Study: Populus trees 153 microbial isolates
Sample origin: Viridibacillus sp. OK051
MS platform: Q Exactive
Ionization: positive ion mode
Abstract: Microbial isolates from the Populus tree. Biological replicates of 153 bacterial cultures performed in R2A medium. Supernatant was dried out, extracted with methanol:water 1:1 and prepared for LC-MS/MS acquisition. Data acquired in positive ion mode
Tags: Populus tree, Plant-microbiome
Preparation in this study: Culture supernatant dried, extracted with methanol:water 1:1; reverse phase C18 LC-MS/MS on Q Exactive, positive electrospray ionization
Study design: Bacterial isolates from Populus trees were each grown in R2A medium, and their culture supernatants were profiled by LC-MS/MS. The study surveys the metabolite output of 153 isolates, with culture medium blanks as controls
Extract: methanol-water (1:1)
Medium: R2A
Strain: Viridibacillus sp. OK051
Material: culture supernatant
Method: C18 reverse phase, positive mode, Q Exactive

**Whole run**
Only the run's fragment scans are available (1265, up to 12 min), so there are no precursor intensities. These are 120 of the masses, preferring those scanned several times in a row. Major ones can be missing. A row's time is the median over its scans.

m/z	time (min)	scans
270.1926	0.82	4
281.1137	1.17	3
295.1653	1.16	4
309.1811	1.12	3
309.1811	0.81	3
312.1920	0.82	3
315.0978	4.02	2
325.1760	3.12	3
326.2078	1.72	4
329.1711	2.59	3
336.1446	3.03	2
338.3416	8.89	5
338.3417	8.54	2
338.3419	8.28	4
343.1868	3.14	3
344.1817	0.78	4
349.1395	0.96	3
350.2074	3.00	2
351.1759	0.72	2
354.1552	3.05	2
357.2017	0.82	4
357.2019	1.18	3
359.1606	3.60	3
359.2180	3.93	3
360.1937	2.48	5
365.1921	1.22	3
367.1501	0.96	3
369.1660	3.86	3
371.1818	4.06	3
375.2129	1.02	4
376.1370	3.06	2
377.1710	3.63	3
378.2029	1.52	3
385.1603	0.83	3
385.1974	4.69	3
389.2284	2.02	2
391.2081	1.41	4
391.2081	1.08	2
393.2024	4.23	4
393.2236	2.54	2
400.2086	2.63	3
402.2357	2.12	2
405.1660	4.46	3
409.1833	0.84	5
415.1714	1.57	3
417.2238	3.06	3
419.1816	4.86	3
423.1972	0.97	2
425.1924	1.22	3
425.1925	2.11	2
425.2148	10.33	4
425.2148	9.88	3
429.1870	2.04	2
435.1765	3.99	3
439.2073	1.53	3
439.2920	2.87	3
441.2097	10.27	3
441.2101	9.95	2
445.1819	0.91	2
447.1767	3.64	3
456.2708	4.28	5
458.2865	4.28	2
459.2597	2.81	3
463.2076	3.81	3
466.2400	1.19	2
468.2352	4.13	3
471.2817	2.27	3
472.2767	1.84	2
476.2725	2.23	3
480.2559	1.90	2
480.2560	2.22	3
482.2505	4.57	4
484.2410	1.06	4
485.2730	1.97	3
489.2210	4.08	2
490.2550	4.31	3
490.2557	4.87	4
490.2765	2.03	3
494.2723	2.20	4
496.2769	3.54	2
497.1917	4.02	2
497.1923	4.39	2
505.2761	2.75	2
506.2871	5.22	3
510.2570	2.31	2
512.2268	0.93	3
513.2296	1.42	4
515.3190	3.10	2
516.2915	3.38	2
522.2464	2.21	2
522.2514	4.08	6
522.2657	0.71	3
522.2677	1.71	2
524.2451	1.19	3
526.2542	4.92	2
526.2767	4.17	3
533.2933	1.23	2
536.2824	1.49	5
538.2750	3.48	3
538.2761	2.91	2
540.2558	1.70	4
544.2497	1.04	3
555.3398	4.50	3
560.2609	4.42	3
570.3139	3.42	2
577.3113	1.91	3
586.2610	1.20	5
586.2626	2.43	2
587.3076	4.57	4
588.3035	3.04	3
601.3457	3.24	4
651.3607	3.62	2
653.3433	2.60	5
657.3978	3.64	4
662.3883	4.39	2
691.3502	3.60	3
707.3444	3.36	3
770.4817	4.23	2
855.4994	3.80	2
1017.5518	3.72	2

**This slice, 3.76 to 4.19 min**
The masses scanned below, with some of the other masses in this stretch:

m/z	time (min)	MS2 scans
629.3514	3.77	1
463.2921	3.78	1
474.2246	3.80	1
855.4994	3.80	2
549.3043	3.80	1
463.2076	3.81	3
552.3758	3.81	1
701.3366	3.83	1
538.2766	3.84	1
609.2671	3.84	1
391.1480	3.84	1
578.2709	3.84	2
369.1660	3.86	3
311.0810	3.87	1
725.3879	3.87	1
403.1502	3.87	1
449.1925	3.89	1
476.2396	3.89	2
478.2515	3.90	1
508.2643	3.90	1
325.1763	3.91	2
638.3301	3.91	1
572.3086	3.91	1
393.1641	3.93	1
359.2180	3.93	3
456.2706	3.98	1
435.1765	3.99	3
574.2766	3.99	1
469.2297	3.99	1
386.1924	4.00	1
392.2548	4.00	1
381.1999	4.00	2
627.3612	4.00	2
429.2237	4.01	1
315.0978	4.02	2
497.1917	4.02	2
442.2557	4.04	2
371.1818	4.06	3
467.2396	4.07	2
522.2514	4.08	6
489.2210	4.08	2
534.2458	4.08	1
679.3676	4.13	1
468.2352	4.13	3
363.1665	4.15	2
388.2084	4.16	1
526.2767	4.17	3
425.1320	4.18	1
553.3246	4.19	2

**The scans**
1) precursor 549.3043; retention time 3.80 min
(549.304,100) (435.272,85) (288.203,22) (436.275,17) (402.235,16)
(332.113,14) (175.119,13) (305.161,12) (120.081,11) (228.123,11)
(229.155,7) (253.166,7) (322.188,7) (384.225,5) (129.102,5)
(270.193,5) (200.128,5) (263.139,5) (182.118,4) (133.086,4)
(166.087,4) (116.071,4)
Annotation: C26H41N6O7+; most likely C26H40N6O7 as [M+H]+. No structure assigned.
Peak assignments:
549.304: precursor
435.272: C21H35N6O4+ loss of C5H6O3
402.235: C17H32N5O6+ loss of C9H9NO
384.225: C17H30N5O5+ loss of C9H11NO2
332.113: C17H18NO6+
322.188: C15H24N5O3+
305.161: C15H21N4O3+
288.203: C12H26N5O3+
270.193: C12H24N5O2+
263.139: C14H19N2O3+
253.166: C12H21N4O2+
229.155: C11H21N2O3+
228.123: C11H18NO4+
200.128: C10H18NO3+
182.118: C10H16NO2+
175.119: C6H15N4O2+
166.087: C9H12NO2+
116.071: C5H10NO2+

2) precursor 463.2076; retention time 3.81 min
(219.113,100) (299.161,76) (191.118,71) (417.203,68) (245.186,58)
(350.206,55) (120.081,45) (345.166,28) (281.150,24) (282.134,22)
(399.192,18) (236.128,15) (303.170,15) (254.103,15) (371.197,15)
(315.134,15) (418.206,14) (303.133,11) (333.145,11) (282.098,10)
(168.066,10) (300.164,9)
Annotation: Best ion formula, uncertain: C23H31N2O8+.
Peak assignments:
417.203: C22H29N2O6+ loss of CH2O2
399.192: C22H27N2O5+ loss of CH2O2 + H2O
371.197: C21H27N2O4+ loss of C2H4O4
345.166: C15H25N2O7+ loss of C8H6O
333.145: C17H21N2O5+ loss of C6H10O3
315.134: C17H19N2O4+ loss of C6H12O4
303.170: C17H23N2O3+ loss of C6H8O5
303.133: C16H19N2O4+ loss of C7H12O4
299.161: C14H23N2O5+ loss of C9H8O3
282.134: C14H20NO5+ loss of C9H11NO3
282.098: C13H16NO6+ loss of C10H15NO2
281.150: C14H21N2O4+ loss of C9H10O4
254.103: C12H16NO5+
245.186: C12H25N2O3+
236.128: C13H18NO3+
219.113: C12H15N2O2+
191.118: C11H15N2O+
168.066: C8H10NO3+

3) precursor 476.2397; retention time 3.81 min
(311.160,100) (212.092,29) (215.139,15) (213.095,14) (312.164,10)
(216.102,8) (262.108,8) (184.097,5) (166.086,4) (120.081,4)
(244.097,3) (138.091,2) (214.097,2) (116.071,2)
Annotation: Best ion formula, uncertain: C24H34N3O7+.
Peak assignments:
311.160: C15H23N2O5+ loss of C9H11NO2
262.108: C14H16NO4+
216.102: C13H14NO2+
215.139: C10H19N2O3+
212.092: C10H14NO4+
184.097: C9H14NO3+

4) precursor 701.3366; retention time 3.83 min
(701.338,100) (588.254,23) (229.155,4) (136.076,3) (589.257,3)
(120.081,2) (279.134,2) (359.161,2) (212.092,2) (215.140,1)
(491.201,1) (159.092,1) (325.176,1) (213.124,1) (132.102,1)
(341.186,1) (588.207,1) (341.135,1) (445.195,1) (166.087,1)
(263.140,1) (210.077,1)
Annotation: Low-mass fragments fit 159.092 C10H11N2+, 132.102 C6H14NO2+. No confident formula. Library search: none.

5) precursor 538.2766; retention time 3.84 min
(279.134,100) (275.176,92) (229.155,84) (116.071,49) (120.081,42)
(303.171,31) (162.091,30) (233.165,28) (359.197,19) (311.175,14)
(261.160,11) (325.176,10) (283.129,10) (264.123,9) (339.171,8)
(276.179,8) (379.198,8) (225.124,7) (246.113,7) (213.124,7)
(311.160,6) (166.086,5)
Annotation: C26H40N3O9+; most likely C26H39N3O9 as [M+H]+. No structure assigned. Class: Carboxylic acids and derivatives.
Peak assignments:
379.198: C17H31O9+ loss of C9H9N3
359.197: C20H27N2O4+ loss of C6H13NO5
325.176: C16H25N2O5+
311.175: C19H23N2O2+
311.160: C15H23N2O5+
303.171: C17H23N2O3+
283.129: C13H19N2O5+
279.134: C14H19N2O4+
275.176: C16H23N2O2+
264.123: C14H18NO4+
261.160: C15H21N2O2+
246.113: C14H16NO3+
233.165: C14H21N2O+
229.155: C11H21N2O3+
225.124: C11H17N2O3+
213.124: C10H17N2O3+
166.086: C9H12NO2+
162.091: C10H12NO+
116.071: C5H10NO2+

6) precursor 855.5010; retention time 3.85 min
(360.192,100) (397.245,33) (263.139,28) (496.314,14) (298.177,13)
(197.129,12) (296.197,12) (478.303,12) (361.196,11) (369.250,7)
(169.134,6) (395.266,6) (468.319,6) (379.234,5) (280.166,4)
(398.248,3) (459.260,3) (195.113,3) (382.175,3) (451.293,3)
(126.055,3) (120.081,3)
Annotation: [M+H]+ of C43H66N8O10; a weak lead is CC(C)C(NC(=O)C(NC(=O)C1CCCN1C(=O)C(N)C(C)O)C(C)C)C(=O)NC(C(=O)N1CCCC1C(=O)N1CCCC1C(=O)NC(Cc1ccccc1)C(=O)O)C(C)C or something close to it. Class: Polypeptides.
Peak assignments:
298.177: C14H24N3O4+
296.197: C15H26N3O3+
280.166: C14H22N3O3+
263.139: C14H19N2O3+
197.129: C10H17N2O2+
169.134: C9H17N2O+

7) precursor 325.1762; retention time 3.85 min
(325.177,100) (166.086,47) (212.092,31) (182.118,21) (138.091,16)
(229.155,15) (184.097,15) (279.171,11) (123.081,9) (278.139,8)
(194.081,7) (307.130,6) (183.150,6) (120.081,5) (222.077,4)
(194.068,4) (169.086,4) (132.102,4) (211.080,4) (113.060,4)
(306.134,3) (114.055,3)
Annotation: Best ion formula, uncertain: C16H25N2O5+. May be an in-source fragment.
Peak assignments:
325.177: precursor
279.171: C15H23N2O3+ loss of CH2O2
278.139: C15H20NO4+ loss of CH5NO
229.155: C11H21N2O3+ loss of C5H4O2
222.077: C11H12NO4+ loss of C5H13NO
212.092: C10H14NO4+ loss of C6H11NO
194.081: C10H12NO3+ loss of C6H13NO2
184.097: C9H14NO3+ loss of C7H11NO2
183.150: C10H19N2O+ loss of C6H6O4
182.118: C10H16NO2+ loss of C6H9NO3
169.086: C9H13O3+ loss of C7H12N2O2
166.086: C9H12NO2+ loss of C7H13NO3
138.091: C8H12NO+ loss of C8H13NO4
132.102: C6H14NO2+ loss of C10H11NO3
123.081: C8H11O+
114.055: C5H8NO2+
113.060: C6H9O2+

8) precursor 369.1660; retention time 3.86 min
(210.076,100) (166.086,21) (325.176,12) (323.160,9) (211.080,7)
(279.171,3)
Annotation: C17H25N2O7+; most likely C17H24N2O7 as [M+H]+. No structure assigned.
Peak assignments:
325.176: C16H25N2O5+ loss of CO2
323.160: C16H23N2O5+ loss of CH2O2
210.076: C10H12NO4+ loss of C7H13NO3
166.086: C9H12NO2+

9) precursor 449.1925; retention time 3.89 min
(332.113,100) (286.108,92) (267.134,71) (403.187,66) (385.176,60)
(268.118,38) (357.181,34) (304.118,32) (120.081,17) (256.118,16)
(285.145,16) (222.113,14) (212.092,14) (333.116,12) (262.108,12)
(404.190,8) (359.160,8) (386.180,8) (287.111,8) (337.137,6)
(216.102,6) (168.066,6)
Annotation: C22H29N2O8+; most likely C22H28N2O8 as [M+H]+. No structure assigned. Class: Carboxylic acids and derivatives.
Peak assignments:
403.187: C21H27N2O6+ loss of CH2O2
385.176: C21H25N2O5+ loss of CH2O2 + H2O
359.160: C19H23N2O5+ loss of C3H6O3
357.181: C20H25N2O4+ loss of C2H4O4
332.113: C17H18NO6+ loss of C5H11NO2
304.118: C16H18NO5+ loss of C6H11NO3
286.108: C16H16NO4+ loss of C6H13NO4
285.145: C13H21N2O5+ loss of C9H8O3
268.118: C13H18NO5+ loss of C9H11NO3
267.134: C13H19N2O4+ loss of C9H10O4
262.108: C14H16NO4+ loss of C8H13NO4
256.118: C12H18NO5+ loss of C10H11NO3
222.113: C12H16NO3+
216.102: C13H14NO2+
212.092: C10H14NO4+
168.066: C8H10NO3+

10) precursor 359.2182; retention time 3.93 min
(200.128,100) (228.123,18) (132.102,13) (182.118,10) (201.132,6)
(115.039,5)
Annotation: C17H31N2O6+; most likely C17H30N2O6 as [M+H]+. No structure assigned. Class: Carboxylic acids and derivatives.
Peak assignments:
228.123: C11H18NO4+ loss of C6H13NO2
200.128: C10H18NO3+ loss of C7H13NO3
182.118: C10H16NO2+ loss of C7H15NO4
132.102: C6H14NO2+
115.039: C5H7O3+

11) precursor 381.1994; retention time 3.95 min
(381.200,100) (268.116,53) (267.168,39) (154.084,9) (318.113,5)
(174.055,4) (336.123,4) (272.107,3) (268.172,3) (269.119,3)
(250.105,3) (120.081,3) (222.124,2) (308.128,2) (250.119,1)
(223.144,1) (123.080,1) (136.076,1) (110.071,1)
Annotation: Appears at about the same time as scan 10, and the two masses fit one molecule, C17H30N2O6, as [M+H]+ there and [M+Na]+ here. The ion is then C17H30N2NaO6+.
Structure candidates for C17H30N2O6 [M+Na]+, most likely first:
CC(C)CC(NC(=O)C(CC(C)C)NC(=O)CCCC(=O)O)C(=O)O (in silico) 0.14
CCC(C)C(NC(=O)C(CC(C)C)NC(=O)CCCC(=O)O)C(=O)O (in silico) 0.03
none of these 0.83
Peak assignments:
381.200: precursor
268.116: C11H19NNaO5+ loss of C6H11NO
267.168: C12H24N2NaO3+ loss of C5H6O3
250.105: C11H17NNaO4+ loss of C6H13NO2
174.055: C10H8NO2+
154.084: C6H13NNaO2+

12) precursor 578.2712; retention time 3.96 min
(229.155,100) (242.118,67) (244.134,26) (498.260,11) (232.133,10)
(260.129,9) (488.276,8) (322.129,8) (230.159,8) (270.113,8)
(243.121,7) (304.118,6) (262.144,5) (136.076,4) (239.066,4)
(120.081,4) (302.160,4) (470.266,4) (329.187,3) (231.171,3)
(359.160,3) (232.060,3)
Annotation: Candidate ion formulas, none certain: C28H40N3O10+ 0.29. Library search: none.

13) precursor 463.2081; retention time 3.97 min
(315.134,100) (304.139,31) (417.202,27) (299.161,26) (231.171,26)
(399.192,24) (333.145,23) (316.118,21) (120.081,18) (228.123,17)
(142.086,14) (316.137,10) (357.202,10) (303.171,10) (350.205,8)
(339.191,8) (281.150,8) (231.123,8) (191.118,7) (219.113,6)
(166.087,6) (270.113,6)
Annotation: Best ion formula, uncertain: C23H31N2O8+.
Peak assignments:
417.202: C22H29N2O6+ loss of CH2O2
399.192: C22H27N2O5+ loss of CH2O2 + H2O
339.191: C17H27N2O5+ loss of C6H4O3
333.145: C17H21N2O5+ loss of C6H10O3
316.118: C17H18NO5+ loss of C6H13NO3
315.134: C17H19N2O4+ loss of C6H12O4
304.139: C13H22NO7+ loss of C10H9NO
303.171: C17H23N2O3+ loss of C6H8O5
299.161: C14H23N2O5+ loss of C9H8O3
281.150: C14H21N2O4+ loss of C9H10O4
270.113: C16H16NO3+ loss of C7H15NO5
231.171: C11H23N2O3+
231.123: C11H19O5+
228.123: C11H18NO4+
219.113: C12H15N2O2+
191.118: C11H15N2O+
166.087: C9H12NO2+
142.086: C7H12NO2+

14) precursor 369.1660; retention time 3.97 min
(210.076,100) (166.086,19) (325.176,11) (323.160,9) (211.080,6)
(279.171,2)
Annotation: Ion formula C17H25N2O7+; adduct and structure open. Class: Carboxylic acids and derivatives.
Peak assignments:
325.176: C16H25N2O5+ loss of CO2
323.160: C16H23N2O5+ loss of CH2O2
210.076: C10H12NO4+ loss of C7H13NO3
166.086: C9H12NO2+

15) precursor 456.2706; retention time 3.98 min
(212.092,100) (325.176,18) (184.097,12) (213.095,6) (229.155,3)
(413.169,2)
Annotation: C22H38N3O7+; most likely C22H37N3O7 as [M+H]+. No structure assigned.
Peak assignments:
325.176: C16H25N2O5+ loss of C6H13NO2
212.092: C10H14NO4+
184.097: C9H14NO3+

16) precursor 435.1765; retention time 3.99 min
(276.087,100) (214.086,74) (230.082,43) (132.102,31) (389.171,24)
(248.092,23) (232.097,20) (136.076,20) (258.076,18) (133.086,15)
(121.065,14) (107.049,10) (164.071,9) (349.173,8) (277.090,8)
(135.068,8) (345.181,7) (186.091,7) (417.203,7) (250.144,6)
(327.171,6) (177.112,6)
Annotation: C21H27N2O8+; most likely C21H26N2O8 as [M+H]+. No structure assigned. Class: Carboxylic acids and derivatives.
Peak assignments:
389.171: C20H25N2O6+ loss of CH2O2
345.181: C19H25N2O4+ loss of C2H2O4
327.171: C19H23N2O3+ loss of C2H4O5
276.087: C14H14NO5+ loss of C7H13NO3
258.076: C14H12NO4+ loss of C7H15NO4
250.144: C14H20NO3+ loss of C7H7NO5
248.092: C13H14NO4+ loss of C8H13NO4
232.097: C13H14NO3+
230.082: C13H12NO3+
214.086: C13H12NO2+
186.091: C12H12NO+
177.112: C8H17O4+
164.071: C9H10NO2+
133.086: C6H13O3+
132.102: C6H14NO2+
121.065: C8H9O+
107.049: C7H7O+

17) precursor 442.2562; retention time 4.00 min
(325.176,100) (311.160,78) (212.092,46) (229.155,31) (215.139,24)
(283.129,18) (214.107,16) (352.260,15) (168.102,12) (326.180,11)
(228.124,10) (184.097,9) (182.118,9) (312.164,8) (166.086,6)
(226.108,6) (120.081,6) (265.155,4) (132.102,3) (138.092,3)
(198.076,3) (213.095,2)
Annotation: C21H36N3O7+; most likely C21H35N3O7 as [M+H]+. No structure assigned.
Peak assignments:
352.260: C19H34N3O3+ loss of C2H2O4
325.176: C16H25N2O5+ loss of C5H11NO2
311.160: C15H23N2O5+ loss of C6H13NO2
283.129: C13H19N2O5+ loss of C8H17NO2
229.155: C11H21N2O3+
228.124: C11H18NO4+
226.108: C11H16NO4+
215.139: C10H19N2O3+
214.107: C10H16NO4+
212.092: C10H14NO4+
184.097: C9H14NO3+
182.118: C10H16NO2+
168.102: C9H14NO2+
166.086: C9H12NO2+

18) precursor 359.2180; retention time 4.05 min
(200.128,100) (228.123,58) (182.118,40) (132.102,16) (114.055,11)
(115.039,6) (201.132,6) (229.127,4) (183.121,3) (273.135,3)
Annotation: C17H31N2O6+; most likely C17H30N2O6 as [M+H]+. No structure assigned. Class: Carboxylic acids and derivatives.
Peak assignments:
228.123: C11H18NO4+ loss of C6H13NO2
200.128: C10H18NO3+ loss of C7H13NO3
182.118: C10H16NO2+ loss of C7H15NO4
132.102: C6H14NO2+
115.039: C5H7O3+
114.055: C5H8NO2+

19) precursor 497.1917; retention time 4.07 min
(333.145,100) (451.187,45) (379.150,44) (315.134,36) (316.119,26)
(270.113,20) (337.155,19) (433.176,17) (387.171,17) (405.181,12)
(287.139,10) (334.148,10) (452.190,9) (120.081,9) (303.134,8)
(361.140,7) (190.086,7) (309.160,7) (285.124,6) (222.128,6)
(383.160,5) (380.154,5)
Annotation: Ion formula C26H29N2O8+; adduct and structure open. Class: Carboxylic acids and derivatives.
Peak assignments:
451.187: C25H27N2O6+ loss of CH2O2
433.176: C25H25N2O5+ loss of CH2O2 + H2O
405.181: C24H25N2O4+ loss of C2H4O4
387.171: C24H23N2O3+ loss of C2H6O5
383.160: C21H23N2O5+ loss of C5H6O3
379.150: C18H23N2O7+ loss of C8H6O
361.140: C18H21N2O6+ loss of C8H8O2
337.155: C20H21N2O3+ loss of C6H8O5
333.145: C17H21N2O5+ loss of C9H8O3
316.119: C17H18NO5+ loss of C9H11NO3
315.134: C17H19N2O4+ loss of C9H10O4
309.160: C19H21N2O2+ loss of C7H8O6
303.134: C16H19N2O4+ loss of C10H10O4
287.139: C16H19N2O3+
285.124: C16H17N2O3+
270.113: C16H16NO3+
222.128: C16H16N+
190.086: C11H12NO2+

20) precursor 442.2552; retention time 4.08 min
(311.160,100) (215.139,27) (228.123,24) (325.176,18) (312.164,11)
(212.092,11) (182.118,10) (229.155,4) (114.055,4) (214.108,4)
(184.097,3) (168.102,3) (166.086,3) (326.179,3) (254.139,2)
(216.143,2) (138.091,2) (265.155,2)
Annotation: C21H36N3O7+; most likely C21H35N3O7 as [M+H]+. No structure assigned. Class: Carboxylic acids and derivatives.
Peak assignments:
325.176: C16H25N2O5+ loss of C5H11NO2
311.160: C15H23N2O5+ loss of C6H13NO2
228.123: C11H18NO4+
215.139: C10H19N2O3+
212.092: C10H14NO4+
182.118: C10H16NO2+

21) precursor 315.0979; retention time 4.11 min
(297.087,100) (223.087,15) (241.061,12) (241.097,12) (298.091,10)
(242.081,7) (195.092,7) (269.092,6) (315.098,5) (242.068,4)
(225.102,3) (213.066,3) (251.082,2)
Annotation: C16H15N2O5+; most likely C16H14N2O5 as [M+H]+. No structure assigned.
Peak assignments:
315.098: precursor
297.087: C16H13N2O4+ loss of H2O
269.092: C15H13N2O3+ loss of CH2O2
242.081: C14H12NO3+ loss of C2H3NO2
241.097: C14H13N2O2+ loss of C2H2O3
241.061: C13H9N2O3+ loss of C3H6O2
223.087: C14H11N2O+ loss of C2H4O4
195.092: C13H11N2+ loss of C3H4O5

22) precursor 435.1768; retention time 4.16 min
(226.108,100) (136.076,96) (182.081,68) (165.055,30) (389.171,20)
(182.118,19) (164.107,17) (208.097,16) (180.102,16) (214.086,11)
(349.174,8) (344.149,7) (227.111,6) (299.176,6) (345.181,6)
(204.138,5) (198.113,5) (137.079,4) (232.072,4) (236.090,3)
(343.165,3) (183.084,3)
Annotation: C21H27N2O8+; most likely C21H26N2O8 as [M+H]+. No structure assigned. Class: Carboxylic acids and derivatives.
Peak assignments:
389.171: C20H25N2O6+ loss of CH2O2
345.181: C19H25N2O4+ loss of C2H2O4
344.149: C19H22NO5+ loss of C2H5NO3
299.176: C18H23N2O2+ loss of C3H4O6
226.108: C11H16NO4+
214.086: C13H12NO2+
208.097: C11H14NO3+
204.138: C13H18NO+
198.113: C10H16NO3+
182.118: C10H16NO2+
182.081: C9H12NO3+
180.102: C10H14NO2+
165.055: C9H9O3+
164.107: C10H14NO+

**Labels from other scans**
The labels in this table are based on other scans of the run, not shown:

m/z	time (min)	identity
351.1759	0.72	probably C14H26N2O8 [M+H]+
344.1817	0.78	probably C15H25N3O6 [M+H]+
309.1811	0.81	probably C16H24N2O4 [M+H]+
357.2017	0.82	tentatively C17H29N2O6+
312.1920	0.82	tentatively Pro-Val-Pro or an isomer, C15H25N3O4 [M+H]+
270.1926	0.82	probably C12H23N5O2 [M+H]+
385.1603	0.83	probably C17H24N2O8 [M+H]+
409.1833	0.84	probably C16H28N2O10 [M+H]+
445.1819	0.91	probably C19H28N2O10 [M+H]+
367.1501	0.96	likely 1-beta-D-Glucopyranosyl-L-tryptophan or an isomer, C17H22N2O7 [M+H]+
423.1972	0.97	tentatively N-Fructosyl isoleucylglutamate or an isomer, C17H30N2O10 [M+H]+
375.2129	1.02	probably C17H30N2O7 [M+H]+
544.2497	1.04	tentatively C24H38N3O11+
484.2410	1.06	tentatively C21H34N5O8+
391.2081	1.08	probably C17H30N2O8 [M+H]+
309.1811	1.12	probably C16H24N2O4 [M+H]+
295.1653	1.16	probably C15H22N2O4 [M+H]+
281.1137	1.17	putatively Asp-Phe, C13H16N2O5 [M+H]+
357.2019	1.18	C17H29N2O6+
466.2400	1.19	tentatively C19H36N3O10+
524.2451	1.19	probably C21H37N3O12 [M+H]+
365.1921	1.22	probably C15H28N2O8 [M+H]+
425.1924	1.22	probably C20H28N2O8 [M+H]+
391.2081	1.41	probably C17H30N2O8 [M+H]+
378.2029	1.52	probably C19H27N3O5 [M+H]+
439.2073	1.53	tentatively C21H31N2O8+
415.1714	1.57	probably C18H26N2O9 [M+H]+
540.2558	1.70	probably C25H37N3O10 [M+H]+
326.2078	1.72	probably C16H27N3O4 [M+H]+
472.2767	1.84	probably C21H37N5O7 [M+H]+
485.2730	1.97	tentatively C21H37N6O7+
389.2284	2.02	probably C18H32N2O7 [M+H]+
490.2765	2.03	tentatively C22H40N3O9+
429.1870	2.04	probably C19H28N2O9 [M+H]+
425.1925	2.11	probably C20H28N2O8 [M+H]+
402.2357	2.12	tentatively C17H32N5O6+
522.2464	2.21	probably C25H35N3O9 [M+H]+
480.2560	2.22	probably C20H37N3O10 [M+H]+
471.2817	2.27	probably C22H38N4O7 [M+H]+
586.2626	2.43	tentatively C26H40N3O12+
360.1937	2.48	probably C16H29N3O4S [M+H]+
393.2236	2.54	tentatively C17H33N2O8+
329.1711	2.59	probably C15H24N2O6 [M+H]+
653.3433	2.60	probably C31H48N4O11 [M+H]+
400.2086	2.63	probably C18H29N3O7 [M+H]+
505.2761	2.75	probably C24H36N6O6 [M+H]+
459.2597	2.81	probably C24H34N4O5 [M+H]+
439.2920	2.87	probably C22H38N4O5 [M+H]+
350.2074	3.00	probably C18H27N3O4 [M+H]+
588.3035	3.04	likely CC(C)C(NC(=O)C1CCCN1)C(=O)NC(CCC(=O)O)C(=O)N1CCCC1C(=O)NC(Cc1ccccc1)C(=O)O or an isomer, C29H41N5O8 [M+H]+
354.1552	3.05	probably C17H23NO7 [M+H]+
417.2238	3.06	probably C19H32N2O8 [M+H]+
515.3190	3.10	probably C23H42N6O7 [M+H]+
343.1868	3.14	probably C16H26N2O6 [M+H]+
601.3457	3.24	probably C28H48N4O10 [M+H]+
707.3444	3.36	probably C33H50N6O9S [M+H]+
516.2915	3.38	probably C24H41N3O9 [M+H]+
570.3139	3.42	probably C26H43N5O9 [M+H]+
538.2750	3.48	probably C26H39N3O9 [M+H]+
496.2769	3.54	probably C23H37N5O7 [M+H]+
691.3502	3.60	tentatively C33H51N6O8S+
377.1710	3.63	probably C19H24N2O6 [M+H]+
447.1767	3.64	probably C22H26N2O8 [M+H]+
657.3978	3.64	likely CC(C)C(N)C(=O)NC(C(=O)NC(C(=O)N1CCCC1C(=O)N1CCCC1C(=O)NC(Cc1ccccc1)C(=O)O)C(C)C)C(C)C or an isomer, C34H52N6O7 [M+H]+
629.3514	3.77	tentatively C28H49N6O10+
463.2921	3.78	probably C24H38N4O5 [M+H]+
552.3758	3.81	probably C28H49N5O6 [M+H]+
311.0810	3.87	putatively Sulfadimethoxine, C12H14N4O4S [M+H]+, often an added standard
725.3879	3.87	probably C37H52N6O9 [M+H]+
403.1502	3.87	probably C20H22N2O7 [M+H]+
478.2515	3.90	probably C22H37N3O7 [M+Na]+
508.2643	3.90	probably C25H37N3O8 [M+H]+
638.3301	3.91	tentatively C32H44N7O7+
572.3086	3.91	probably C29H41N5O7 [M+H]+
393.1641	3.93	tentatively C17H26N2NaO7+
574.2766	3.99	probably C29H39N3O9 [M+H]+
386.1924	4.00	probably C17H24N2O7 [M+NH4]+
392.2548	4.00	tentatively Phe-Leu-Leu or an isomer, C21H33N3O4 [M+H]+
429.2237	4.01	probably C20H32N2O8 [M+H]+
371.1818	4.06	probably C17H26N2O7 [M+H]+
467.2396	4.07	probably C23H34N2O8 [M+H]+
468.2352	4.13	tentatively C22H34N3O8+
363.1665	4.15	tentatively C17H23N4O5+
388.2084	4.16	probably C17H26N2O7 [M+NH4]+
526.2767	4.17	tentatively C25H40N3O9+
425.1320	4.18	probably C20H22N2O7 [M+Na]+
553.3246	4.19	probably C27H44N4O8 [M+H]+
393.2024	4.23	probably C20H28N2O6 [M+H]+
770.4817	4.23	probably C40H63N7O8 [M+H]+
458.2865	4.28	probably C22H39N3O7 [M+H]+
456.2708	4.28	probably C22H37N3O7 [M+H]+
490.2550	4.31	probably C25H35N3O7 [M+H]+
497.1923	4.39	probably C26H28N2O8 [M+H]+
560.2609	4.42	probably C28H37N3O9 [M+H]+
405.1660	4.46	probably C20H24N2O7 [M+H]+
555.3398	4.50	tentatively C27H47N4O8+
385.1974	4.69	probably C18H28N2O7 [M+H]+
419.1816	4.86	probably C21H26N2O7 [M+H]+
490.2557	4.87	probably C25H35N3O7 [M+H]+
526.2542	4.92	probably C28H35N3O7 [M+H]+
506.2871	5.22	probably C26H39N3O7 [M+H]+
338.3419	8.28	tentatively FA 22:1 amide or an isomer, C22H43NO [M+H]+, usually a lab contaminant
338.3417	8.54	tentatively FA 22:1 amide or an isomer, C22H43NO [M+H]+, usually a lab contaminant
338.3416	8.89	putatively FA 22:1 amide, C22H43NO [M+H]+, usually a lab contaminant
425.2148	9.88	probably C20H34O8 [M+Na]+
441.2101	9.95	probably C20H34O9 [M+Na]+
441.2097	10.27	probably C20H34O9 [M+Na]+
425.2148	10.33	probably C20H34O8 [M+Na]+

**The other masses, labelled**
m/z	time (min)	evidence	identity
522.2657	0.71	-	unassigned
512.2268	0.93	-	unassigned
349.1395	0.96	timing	probably [M+H-H2O]+ of the molecule that gives 367.1501 (likely 1-beta-D-Glucopyranosyl-L-tryptophan or an isomer)
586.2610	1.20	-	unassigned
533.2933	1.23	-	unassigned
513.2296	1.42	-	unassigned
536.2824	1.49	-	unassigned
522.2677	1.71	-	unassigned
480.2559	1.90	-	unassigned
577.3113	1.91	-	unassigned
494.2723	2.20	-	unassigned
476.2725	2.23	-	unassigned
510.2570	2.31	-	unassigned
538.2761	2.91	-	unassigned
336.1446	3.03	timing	probably [M+H-H2O]+ of the molecule that gives 354.1552 (C17H23NO7)
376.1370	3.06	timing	probably [M+Na]+ of the molecule that gives 354.1552 (C17H23NO7)
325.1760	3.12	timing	probably [M+H-H2O]+ of the molecule that gives 343.1868 (C16H26N2O6)
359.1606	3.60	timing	probably [M+H-H2O]+ of the molecule that gives 377.1710 (C19H24N2O6)
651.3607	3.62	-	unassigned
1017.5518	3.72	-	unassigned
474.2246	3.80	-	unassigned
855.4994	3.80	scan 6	tentatively CC(C)C(NC(=O)C(NC(=O)C1CCCN1C(=O)C(N)C(C)O)C(C)C)C(=O)NC(C(=O)N1CCCC1C(=O)N1CCCC1C(=O)NC(Cc1ccccc1)C(=O)O)C(C)C or an isomer, C43H66N8O10 [M+H]+
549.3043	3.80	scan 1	probably C26H40N6O7 [M+H]+
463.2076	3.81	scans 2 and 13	tentatively C23H31N2O8+
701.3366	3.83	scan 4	unassigned
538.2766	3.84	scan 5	probably C26H39N3O9 [M+H]+
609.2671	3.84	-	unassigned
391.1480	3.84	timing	probably [M+Na]+ of the molecule that gives 369.1660 (C17H24N2O7)
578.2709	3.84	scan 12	unassigned
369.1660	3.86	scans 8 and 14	probably C17H24N2O7 [M+H]+
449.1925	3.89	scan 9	probably C22H28N2O8 [M+H]+
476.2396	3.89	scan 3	tentatively C24H34N3O7+
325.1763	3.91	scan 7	tentatively C16H25N2O5+
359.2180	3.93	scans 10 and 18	probably C17H30N2O6 [M+H]+
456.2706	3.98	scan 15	probably C22H37N3O7 [M+H]+
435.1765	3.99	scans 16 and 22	probably C21H26N2O8 [M+H]+
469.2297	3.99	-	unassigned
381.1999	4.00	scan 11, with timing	probably [M+Na]+ of the molecule that gives 359.2180 (C17H30N2O6)
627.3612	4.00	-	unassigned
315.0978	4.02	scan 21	probably C16H14N2O5 [M+H]+
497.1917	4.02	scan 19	C26H29N2O8+
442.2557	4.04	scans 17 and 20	probably C21H35N3O7 [M+H]+
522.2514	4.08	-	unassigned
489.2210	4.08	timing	probably [M+Na]+ of the molecule that gives 467.2396 (C23H34N2O8)
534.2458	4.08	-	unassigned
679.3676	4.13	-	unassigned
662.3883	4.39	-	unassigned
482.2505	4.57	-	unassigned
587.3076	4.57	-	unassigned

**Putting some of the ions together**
- At 0.96 min, 2 masses probably come from one molecule, likely 1-beta-D-Glucopyranosyl-L-tryptophan or an isomer (C17H22N2O7): 367.1501 [M+H]+ and 349.1395 [M+H-H2O]+.
- At 3.05 min, 3 masses probably come from one molecule, C17H23NO7: 354.1552 [M+H]+, 376.1370 [M+Na]+ and 336.1446 [M+H-H2O]+.
- At 3.14 min, 2 masses probably come from one molecule, C16H26N2O6: 343.1868 [M+H]+ and 325.1760 [M+H-H2O]+.
- At 3.63 min, 2 masses probably come from one molecule, C19H24N2O6: 377.1710 [M+H]+ and 359.1606 [M+H-H2O]+.
- At 3.86 min, 2 masses probably come from one molecule, C17H24N2O7: 369.1660 [M+H]+ and 391.1480 [M+Na]+.
- At 3.93 min, 2 masses probably come from one molecule, C17H30N2O6: 359.2180 [M+H]+ and 381.1999 [M+Na]+.
- At 4.07 min, 2 masses probably come from one molecule, C23H34N2O8: 467.2396 [M+H]+ and 489.2210 [M+Na]+.